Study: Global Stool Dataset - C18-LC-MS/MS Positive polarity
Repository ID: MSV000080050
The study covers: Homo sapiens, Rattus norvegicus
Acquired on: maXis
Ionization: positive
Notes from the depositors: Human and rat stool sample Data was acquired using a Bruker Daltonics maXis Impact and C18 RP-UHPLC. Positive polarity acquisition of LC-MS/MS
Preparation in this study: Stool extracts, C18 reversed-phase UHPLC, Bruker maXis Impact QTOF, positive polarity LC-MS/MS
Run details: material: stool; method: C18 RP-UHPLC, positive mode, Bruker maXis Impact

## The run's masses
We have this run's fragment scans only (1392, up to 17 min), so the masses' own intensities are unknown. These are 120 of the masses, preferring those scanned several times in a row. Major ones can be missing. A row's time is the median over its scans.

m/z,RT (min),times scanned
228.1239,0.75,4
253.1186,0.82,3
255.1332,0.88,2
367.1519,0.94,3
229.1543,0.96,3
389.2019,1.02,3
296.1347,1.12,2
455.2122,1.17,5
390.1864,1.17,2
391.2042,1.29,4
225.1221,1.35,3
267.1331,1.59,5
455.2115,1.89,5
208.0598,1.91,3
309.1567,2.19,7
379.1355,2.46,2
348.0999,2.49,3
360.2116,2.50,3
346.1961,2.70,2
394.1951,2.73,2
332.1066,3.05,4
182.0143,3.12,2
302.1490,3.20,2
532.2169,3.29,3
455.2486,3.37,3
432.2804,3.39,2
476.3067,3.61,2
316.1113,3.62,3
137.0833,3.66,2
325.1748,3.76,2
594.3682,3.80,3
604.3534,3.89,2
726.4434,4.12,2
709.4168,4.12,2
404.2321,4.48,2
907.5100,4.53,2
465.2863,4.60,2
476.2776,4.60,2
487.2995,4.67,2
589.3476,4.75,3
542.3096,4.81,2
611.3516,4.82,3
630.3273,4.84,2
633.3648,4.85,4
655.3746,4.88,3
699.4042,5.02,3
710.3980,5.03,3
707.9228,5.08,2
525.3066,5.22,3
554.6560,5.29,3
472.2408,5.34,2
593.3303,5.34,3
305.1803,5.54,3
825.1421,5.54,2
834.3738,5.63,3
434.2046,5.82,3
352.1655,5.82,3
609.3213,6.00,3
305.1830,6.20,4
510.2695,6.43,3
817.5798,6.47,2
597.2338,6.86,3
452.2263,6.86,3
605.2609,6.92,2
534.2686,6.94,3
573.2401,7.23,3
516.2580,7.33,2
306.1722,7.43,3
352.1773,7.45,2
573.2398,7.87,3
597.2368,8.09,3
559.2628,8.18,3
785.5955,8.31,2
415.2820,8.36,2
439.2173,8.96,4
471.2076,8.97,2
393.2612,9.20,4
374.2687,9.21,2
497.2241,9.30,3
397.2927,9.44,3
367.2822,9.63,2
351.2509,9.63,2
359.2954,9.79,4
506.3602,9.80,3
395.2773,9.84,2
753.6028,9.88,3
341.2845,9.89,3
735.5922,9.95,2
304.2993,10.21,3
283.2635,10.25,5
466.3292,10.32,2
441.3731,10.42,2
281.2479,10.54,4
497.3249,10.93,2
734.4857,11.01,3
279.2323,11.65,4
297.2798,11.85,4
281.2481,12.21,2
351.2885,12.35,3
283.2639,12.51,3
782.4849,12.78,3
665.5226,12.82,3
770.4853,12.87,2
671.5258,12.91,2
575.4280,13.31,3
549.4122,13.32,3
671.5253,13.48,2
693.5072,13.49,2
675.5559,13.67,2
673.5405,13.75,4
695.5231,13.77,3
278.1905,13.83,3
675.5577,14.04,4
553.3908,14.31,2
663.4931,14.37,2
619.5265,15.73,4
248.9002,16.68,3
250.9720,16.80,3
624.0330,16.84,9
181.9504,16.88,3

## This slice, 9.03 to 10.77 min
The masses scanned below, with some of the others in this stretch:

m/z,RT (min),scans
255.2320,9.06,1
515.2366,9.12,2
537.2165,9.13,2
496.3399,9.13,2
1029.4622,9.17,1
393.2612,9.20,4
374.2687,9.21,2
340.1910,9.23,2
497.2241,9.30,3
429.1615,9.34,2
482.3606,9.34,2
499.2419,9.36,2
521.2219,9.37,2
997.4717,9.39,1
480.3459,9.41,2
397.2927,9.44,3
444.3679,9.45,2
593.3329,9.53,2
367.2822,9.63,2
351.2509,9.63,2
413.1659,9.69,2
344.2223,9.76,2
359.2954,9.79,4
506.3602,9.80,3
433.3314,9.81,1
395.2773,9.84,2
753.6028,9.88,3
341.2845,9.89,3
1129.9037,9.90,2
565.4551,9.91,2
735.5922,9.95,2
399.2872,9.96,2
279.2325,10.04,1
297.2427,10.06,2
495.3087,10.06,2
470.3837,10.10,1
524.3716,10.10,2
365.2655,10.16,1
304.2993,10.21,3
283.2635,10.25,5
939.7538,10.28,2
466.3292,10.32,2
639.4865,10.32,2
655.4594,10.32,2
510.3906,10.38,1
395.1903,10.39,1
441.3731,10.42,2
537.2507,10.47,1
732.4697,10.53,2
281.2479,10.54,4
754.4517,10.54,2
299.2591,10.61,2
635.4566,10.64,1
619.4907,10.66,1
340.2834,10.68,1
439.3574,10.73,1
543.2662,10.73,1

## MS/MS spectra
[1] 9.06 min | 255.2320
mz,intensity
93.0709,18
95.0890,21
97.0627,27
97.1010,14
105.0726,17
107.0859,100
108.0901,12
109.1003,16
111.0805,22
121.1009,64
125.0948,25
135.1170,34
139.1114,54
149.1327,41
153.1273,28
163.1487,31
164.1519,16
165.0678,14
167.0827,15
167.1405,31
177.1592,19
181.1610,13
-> Ion formula C16H31O2+; adduct and structure open. This scan alone may not settle the call. Estimated probability 0.97.
Peak formulas, by exact mass: 153.1273 C10H17O+ | 139.1114 C9H15O+ | 135.1170 C10H15+ | 121.1009 C9H13+ | 111.0805 C7H11O+ | 109.1003 C8H13+ | 107.0859 C8H11+ | 97.1010 C7H13+

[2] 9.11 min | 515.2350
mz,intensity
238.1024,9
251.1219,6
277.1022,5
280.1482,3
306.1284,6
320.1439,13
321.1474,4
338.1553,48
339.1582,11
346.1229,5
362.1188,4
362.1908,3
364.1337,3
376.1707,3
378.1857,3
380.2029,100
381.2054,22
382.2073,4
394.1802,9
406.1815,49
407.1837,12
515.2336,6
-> C31H32FN2O4+; most likely C31H31FN2O4 as [M+H]+. No structure assigned. Estimated probability 0.83.
Peak formulas, by exact mass: 515.2336 C31H32FN2O4+ (precursor) | 362.1188 C22H17FNO3+ | 346.1229 C22H17FNO2+ | 251.1219 C18H16F+ | 238.1024 C16H13FN+
Candidates for C31H31FN2O4 [M+H]+, with the chance of each: 16% CC(C)c1c(C(=O)Nc2ccc(O)cc2)c(-c2ccccc2)c(-c2ccc(F)cc2)n1CCCCC(=O)O (in silico) | 84% other

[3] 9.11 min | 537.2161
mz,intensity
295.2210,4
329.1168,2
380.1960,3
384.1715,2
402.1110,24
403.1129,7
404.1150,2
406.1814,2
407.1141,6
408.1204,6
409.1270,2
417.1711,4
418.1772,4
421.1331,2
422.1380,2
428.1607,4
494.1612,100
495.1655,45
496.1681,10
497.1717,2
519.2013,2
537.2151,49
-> Comes out with scan 2, and together they fit one molecule, C31H31FN2O4, as [M+H]+ there and [M+Na]+ here. That would make the ion C31H31FN2NaO4+.
Peak formulas, by exact mass: 537.2151 C31H31FN2NaO4+ (precursor) | 494.1612 C28H24FN2NaO4+• | 407.1141 C24H17FN2NaO2+

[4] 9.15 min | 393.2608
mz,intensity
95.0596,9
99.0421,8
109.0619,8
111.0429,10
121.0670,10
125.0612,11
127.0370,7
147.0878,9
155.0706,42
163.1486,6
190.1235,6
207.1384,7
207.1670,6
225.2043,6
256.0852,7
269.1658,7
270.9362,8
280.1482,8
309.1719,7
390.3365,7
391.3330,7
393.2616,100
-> Low-mass fragments fit 163.1486 C12H19+, 155.0706 C8H11O3+, 95.0596 C5H7N2+. Formula: undetermined. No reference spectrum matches.

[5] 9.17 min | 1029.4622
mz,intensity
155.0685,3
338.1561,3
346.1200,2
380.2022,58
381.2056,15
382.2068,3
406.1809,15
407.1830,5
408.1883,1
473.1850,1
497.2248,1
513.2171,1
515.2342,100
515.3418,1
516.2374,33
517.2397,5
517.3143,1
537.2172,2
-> Appears at about the same time as scan 2, and the two masses fit one molecule, C31H31FN2O4, as [M+H]+ there and [2M+H]+ here. The ion is then C62H63F2N4O8+.

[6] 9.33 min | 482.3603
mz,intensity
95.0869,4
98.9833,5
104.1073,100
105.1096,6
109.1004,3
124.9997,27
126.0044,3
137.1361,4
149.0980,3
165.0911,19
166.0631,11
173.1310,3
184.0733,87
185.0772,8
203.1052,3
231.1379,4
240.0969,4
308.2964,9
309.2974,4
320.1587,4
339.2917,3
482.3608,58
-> [M+H]+ of C24H52NO6P. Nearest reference: LPC O-16:0; the fit is partial.
Peak formulas, by exact mass: 482.3608 C24H53NO6P+ (precursor) | 184.0733 C5H15NO4P+ | 124.9997 C2H6O4P+ | 104.1073 C5H14NO+

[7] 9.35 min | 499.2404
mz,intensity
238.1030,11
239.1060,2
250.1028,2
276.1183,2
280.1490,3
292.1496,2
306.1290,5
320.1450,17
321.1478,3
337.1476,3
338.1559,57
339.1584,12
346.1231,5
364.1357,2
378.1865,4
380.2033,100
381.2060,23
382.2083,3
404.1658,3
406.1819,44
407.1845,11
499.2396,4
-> Likely CC(C)c1c(C(=O)Nc2ccccc2)c(-c2ccccc2)c(-c2ccc(F)cc2)n1CCCCC(=O)O (C31H31FN2O3, [M+H]+). Estimated probability 0.74. Class: Pyrroles.
Peak formulas, by exact mass: 499.2396 C31H32FN2O3+ (precursor) | 380.2033 C24H27FNO2+ | 346.1231 C22H17FNO2+ | 338.1559 C21H21FNO2+ | 238.1030 C16H13FN+
Candidates for C31H31FN2O3 [M+H]+, with the chance of each: 74% CC(C)c1c(C(=O)Nc2ccccc2)c(-c2ccccc2)c(-c2ccc(F)cc2)n1CCCCC(=O)O | 26% other

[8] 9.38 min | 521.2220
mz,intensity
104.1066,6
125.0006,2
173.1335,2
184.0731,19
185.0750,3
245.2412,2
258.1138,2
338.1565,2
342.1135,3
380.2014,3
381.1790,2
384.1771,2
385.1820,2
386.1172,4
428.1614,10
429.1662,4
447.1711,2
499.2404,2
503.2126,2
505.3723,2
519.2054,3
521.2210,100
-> Appears at about the same time as scan 7, and the two masses fit one molecule, C31H31FN2O3, as [M+H]+ there and [M+Na]+ here. Going by this scan only: Losses from the precursor: H2O to 503.2126, C2H8NO4P to 380.2014. Low-mass fragments fit 104.1066 C5H14NO+. Formula candidates: C28H33N4O4S+, score 0.10. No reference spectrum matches.

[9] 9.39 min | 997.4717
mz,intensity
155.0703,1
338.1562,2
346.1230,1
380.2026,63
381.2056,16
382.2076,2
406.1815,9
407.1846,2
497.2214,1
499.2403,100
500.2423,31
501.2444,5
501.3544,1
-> Comes out with scan 7, and together they fit one molecule, C31H31FN2O3, as [M+H]+ there and [2M+H]+ here. Tentatively CC(C)c1c(C(=O)Nc2ccccc2)c(-c2ccccc2)c(-c2ccc(F)cc2)n1CCCCC(=O)O (C31H31FN2O3, [2M+H]+). Another ion of the same compound would help confirm this. Estimated probability 0.57.

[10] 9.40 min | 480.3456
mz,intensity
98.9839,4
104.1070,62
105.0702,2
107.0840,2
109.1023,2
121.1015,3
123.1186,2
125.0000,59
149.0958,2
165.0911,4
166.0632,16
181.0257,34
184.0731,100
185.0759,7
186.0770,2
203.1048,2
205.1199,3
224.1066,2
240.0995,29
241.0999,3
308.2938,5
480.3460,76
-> C24H51NO6P+; most likely C24H50NO6P as [M+H]+. No structure assigned. Estimated probability 0.97. Class: Glycerophospholipids.
Peak formulas, by exact mass: 480.3460 C24H51NO6P+ (precursor) | 308.2938 C20H38NO+ | 240.0995 C8H19NO5P+ | 184.0731 C5H15NO4P+ | 181.0257 C5H10O5P+ | 166.0632 C5H13NO3P+ | 165.0911 C10H13O2+ | 125.0000 C2H6O4P+ | 104.1070 C5H14NO+ | 98.9839 H4O4P+

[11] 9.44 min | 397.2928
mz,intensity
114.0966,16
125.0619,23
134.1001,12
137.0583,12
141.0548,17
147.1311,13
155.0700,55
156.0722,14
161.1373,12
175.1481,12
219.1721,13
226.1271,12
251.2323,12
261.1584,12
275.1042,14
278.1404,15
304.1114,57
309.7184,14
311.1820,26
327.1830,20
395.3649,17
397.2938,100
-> Low-mass fragments fit 141.0548 C7H9O3+. Formula: undetermined. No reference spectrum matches.

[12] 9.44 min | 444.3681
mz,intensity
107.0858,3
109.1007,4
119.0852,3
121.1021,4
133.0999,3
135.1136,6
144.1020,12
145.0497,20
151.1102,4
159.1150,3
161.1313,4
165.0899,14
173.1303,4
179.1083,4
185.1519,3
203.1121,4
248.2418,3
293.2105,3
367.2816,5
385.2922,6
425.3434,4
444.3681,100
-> Losses from the precursor: C3H9N to 385.2922. Low-mass fragments fit 144.1020 C7H14NO2+, 119.0852 C9H11+, 109.1007 C8H13+, 107.0858 C8H11+. Formula: undetermined. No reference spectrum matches.

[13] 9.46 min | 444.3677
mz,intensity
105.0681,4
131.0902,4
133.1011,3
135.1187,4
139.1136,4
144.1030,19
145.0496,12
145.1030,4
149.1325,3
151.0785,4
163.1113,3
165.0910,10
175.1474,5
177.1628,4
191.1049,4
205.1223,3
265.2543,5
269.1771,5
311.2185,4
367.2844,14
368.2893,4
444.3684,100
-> Low-mass fragments fit 149.1325 C11H17+, 133.1011 C10H13+. Formula: undetermined. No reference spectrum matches.

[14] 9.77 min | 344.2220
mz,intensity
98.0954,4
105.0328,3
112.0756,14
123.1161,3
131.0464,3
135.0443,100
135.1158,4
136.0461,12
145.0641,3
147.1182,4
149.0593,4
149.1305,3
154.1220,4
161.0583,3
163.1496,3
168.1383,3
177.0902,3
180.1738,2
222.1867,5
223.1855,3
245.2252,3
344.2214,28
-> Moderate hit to Piperolein B, O=C(CCCCCCC=Cc1ccc2c(c1)OCO2)N1CCCCC1; C21H29NO3 as [M+H]+. The formula is firmer than the structure. (Organoheterocyclic compounds > Benzodioxoles).
Peak formulas, by exact mass: 344.2214 C21H30NO3+ (precursor) | 154.1220 C9H16NO+ | 145.0641 C10H9O+ | 135.0443 C8H7O2+ | 112.0756 C6H10NO+ | 98.0954 C6H12N+

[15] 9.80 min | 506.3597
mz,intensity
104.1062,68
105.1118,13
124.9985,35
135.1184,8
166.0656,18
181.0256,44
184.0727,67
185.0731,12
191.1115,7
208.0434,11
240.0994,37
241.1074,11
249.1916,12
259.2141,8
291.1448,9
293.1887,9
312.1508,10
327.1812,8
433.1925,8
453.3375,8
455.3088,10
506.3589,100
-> A weak lead: LPC O-18:2, C26H52NO6P, [M+H]+. Estimated probability 0.67.
Peak formulas, by exact mass: 506.3589 C26H53NO6P+ (precursor) | 453.3375 C26H48NO3P+• | 293.1887 C14H30O4P+ | 240.0994 C8H19NO5P+ | 184.0727 C5H15NO4P+ | 181.0256 C5H10O5P+ | 166.0656 C12H8N+ | 104.1062 C5H14NO+

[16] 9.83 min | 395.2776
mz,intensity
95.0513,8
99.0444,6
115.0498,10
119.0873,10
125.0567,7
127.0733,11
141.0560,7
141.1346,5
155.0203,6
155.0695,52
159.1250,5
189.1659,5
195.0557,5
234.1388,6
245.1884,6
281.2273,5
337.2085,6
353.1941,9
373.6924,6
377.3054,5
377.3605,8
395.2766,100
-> Ion formula probably C23H39O5+. This scan alone may not settle the call.

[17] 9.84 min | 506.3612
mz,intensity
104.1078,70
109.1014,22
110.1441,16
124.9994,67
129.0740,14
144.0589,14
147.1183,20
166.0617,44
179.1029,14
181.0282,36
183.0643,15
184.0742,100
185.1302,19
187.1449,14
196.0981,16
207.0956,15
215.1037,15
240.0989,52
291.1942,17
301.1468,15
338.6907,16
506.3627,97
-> C26H53NO6P+; most likely C26H52NO6P as [M+H]+. No structure assigned.

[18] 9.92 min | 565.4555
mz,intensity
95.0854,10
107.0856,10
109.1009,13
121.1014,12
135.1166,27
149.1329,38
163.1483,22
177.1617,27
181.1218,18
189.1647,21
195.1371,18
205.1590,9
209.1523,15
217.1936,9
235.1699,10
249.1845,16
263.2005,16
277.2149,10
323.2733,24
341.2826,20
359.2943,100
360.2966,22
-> Low-mass fragments fit 163.1483 C12H19+, 149.1329 C11H17+, 135.1166 C10H15+, 121.1014 C9H13+, 109.1009 C8H13+, 107.0856 C8H11+, 95.0854 C7H11+. Formula: undetermined. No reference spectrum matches.

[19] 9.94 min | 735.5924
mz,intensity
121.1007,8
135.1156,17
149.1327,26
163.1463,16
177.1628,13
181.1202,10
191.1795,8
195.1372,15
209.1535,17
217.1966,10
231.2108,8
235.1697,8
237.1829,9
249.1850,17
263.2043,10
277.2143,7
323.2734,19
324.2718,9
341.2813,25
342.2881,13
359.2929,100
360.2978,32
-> Tentatively CC(CCC(=O)OC1CCC2(C)C(CCC3C2CCC2(C)C(C(C)CCC(=O)O)CCC32)C1)C1CCC2C3CCC4CC(O)CCC4(C)C3CCC12C or a related isomer (C48H78O5, [M+H]+). Estimated probability 0.51.
Peak formulas, by exact mass: 359.2929 C24H39O2+ | 341.2813 C24H37O+ | 323.2734 C24H35+ | 277.2143 C18H29O2+ | 249.1850 C16H25O2+ | 235.1697 C15H23O2+ | 231.2108 C17H27+ | 209.1535 C13H21O2+ | 195.1372 C12H19O2+ | 191.1795 C14H23+ | 177.1628 C13H21+ | 149.1327 C11H17+ | 135.1156 C10H15+ | 121.1007 C9H13+
Candidates for C48H78O5 [M+H]+, with the chance of each: 25% CC(CCC(=O)OC1CCC2(C)C(CCC3C2CCC2(C)C(C(C)CCC(=O)O)CCC32)C1)C1CCC2C3CCC4CC(O)CCC4(C)C3CCC12C | 4% CC(CCC(=O)OC(=O)CCC(C)C1CCC2C3CCC4CC(O)CCC4(C)C3CCC12C)C1CCC2C3CCC4CC(O)CCC4(C)C3CCC12C | 71% other

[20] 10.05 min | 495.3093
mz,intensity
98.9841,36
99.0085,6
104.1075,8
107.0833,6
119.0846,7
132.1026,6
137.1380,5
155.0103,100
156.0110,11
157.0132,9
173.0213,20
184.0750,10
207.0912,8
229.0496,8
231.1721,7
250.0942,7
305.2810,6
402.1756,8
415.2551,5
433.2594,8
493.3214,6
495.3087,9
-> Ion formula probably C24H48O8P+. Estimated probability 0.53.
Peak formulas, by exact mass: 495.3087 C24H48O8P+ (precursor) | 173.0213 C3H10O6P+ | 155.0103 C3H8O5P+ | 119.0846 C9H11+ | 99.0085 C4H3O3+ | 98.9841 H4O4P+

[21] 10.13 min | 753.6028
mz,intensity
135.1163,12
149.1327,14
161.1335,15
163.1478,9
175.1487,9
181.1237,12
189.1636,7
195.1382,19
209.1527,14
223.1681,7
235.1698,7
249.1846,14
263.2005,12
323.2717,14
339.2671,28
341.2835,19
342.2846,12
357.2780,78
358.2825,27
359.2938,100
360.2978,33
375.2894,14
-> Ion formula probably C48H81O6+. Estimated probability 0.69. Class: Steroids and steroid derivatives.
Peak formulas, by exact mass: 375.2894 C24H39O3+ | 359.2938 C24H39O2+ | 357.2780 C24H37O2+ | 341.2835 C24H37O+ | 339.2671 C24H35O+ | 323.2717 C24H35+ | 263.2005 C17H27O2+ | 249.1846 C16H25O2+ | 235.1698 C15H23O2+ | 223.1681 C14H23O2+ | 209.1527 C13H21O2+ | 195.1382 C12H19O2+ | 189.1636 C14H21+ | 175.1487 C13H19+ | 163.1478 C12H19+ | 149.1327 C11H17+ | 135.1163 C10H15+

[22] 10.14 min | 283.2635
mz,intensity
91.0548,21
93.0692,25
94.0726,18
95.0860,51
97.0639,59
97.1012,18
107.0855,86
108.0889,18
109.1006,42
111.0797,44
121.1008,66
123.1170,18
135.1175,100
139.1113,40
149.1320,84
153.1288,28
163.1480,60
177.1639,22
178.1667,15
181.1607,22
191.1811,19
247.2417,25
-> C18H35O2+; most likely C18H34O2 as [M+H]+. No structure assigned. Estimated probability 0.84.
Peak formulas, by exact mass: 247.2417 C18H31+ loss of 2 H2O | 149.1320 C11H17+ | 139.1113 C9H15O+ | 135.1175 C10H15+ | 123.1170 C9H15+ | 121.1008 C9H13+ | 111.0797 C7H11O+ | 109.1006 C8H13+ | 107.0855 C8H11+ | 97.1012 C7H13+ | 97.0639 C6H9O+ | 95.0860 C7H11+ | 93.0692 C7H9+ | 91.0548 C7H7+

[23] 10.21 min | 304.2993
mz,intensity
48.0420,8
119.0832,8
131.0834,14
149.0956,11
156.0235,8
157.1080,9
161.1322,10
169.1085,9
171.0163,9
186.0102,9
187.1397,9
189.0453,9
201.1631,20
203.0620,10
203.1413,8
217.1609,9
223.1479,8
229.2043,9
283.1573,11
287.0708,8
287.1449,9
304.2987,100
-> Ion formula probably C21H38N+. This scan alone may not settle the call.

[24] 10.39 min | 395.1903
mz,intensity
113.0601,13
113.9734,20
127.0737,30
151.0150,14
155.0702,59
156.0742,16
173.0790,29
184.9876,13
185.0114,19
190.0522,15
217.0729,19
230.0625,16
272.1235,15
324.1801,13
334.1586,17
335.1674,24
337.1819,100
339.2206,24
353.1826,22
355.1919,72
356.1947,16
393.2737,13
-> Losses from the precursor: C2H4O2 to 335.1674. Low-mass fragments fit 113.0601 C6H9O2+. Formula: undetermined. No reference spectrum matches.

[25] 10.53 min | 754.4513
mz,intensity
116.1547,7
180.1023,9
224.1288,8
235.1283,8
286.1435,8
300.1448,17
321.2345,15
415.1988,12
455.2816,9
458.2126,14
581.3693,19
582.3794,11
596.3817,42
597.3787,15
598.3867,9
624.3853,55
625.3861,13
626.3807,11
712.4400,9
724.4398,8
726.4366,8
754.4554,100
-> Losses from the precursor: CH2O to 724.4398, C2H2O to 712.4400. Formula: undetermined. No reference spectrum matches.

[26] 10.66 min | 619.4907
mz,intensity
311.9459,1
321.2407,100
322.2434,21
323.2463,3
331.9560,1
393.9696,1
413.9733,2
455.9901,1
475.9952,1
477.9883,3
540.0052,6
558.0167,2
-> Ion formula C36H68NaO6+; adduct and structure open. Estimated probability 0.90.

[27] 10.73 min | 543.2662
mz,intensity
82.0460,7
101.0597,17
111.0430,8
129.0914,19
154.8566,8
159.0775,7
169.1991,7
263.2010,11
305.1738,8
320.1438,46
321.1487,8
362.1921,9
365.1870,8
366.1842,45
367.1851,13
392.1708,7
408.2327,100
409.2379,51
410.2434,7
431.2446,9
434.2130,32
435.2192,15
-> Formula C33H35FN2O4 ([M+H]+), rings plus double bonds: 17. No structure assigned.
Peak formulas, by exact mass: 409.2379 C26H33O4+ | 305.1738 C18H25O4+ | 129.0914 C7H13O2+ | 111.0430 C6H7O2+ | 101.0597 C5H9O2+

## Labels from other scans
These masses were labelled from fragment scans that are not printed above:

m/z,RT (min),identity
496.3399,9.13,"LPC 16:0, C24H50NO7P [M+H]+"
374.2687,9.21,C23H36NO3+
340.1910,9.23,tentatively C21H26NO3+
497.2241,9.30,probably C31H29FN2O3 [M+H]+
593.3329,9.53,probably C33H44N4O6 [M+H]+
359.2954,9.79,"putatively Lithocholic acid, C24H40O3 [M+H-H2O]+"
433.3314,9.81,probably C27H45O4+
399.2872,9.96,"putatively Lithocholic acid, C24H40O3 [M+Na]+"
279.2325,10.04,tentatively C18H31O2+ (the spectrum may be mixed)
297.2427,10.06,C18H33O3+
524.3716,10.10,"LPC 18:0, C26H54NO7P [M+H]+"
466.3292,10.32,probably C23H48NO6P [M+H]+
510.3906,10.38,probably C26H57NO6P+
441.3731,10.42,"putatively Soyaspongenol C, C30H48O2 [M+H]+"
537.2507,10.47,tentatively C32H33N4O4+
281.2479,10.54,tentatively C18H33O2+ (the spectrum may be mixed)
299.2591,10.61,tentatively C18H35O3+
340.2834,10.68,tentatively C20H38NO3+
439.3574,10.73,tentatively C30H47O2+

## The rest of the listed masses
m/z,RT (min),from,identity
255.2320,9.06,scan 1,probably C16H31O2+
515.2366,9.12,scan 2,probably C31H31FN2O4 [M+H]+
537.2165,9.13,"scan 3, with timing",probably [M+Na]+ of the molecule that gives 515.2366 (C31H31FN2O4)
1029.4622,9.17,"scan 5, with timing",probably [2M+H]+ of the molecule that gives 515.2366 (C31H31FN2O4)
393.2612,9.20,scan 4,not assigned
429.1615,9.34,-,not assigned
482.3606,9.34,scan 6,"tentatively LPC O-16:0 or an isomer, C24H52NO6P [M+H]+"
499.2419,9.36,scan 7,"likely CC(C)c1c(C(=O)Nc2ccccc2)c(-c2ccccc2)c(-c2ccc(F)cc2)n1CCCCC(=O)O, C31H31FN2O3 [M+H]+"
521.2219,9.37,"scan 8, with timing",probably [M+Na]+ of the molecule that gives 499.2419 (C31H31FN2O3)
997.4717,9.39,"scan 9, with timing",probably [2M+H]+ of the molecule that gives 499.2419 (C31H31FN2O3)
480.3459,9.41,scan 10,probably C24H50NO6P [M+H]+
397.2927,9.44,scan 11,not assigned
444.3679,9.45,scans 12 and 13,not assigned
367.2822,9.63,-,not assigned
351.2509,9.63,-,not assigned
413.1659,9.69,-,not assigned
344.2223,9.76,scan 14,"tentatively Piperolein B or an isomer, C21H29NO3 [M+H]+"
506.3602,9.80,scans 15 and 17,"tentatively LPC O-18:2, C26H52NO6P [M+H]+"
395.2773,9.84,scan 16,tentatively C23H39O5+
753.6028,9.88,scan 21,tentatively C48H81O6+
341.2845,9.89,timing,probably [M+H-2H2O]+ of the molecule that gives 399.2872 (putatively Lithocholic acid)
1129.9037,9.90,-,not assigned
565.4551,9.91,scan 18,not assigned
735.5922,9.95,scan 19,"tentatively CC(CCC(=O)OC1CCC2(C)C(CCC3C2CCC2(C)C(C(C)CCC(=O)O)CCC32)C1)C1CCC2C3CCC4CC(O)CCC4(C)C3CCC12C or an isomer, C48H78O5 [M+H]+"
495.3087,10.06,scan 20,tentatively C24H48O8P+
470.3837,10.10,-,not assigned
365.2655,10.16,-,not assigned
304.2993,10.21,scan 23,tentatively C21H38N+
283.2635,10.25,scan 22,probably C18H34O2 [M+H]+
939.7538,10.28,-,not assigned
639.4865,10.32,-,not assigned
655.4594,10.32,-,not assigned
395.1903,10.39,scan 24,not assigned
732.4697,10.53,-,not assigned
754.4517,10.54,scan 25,not assigned
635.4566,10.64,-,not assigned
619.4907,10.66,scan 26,C36H68NaO6+
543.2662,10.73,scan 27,probably C33H35FN2O4 [M+H]+

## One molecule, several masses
- At 9.12 min, 3 masses probably come from one molecule, C31H31FN2O4: 515.2366 [M+H]+, 537.2165 [M+Na]+ and 1029.4622 [2M+H]+.
- At 9.36 min, 3 masses probably come from one molecule, likely CC(C)c1c(C(=O)Nc2ccccc2)c(-c2ccccc2)c(-c2ccc(F)cc2)n1CCCCC(=O)O (C31H31FN2O3): 499.2419 [M+H]+, 521.2219 [M+Na]+ and 997.4717 [2M+H]+.
- At 9.96 min, 2 masses probably come from one molecule, putatively Lithocholic acid (C24H40O3): 399.2872 [M+Na]+ and 341.2845 [M+H-2H2O]+.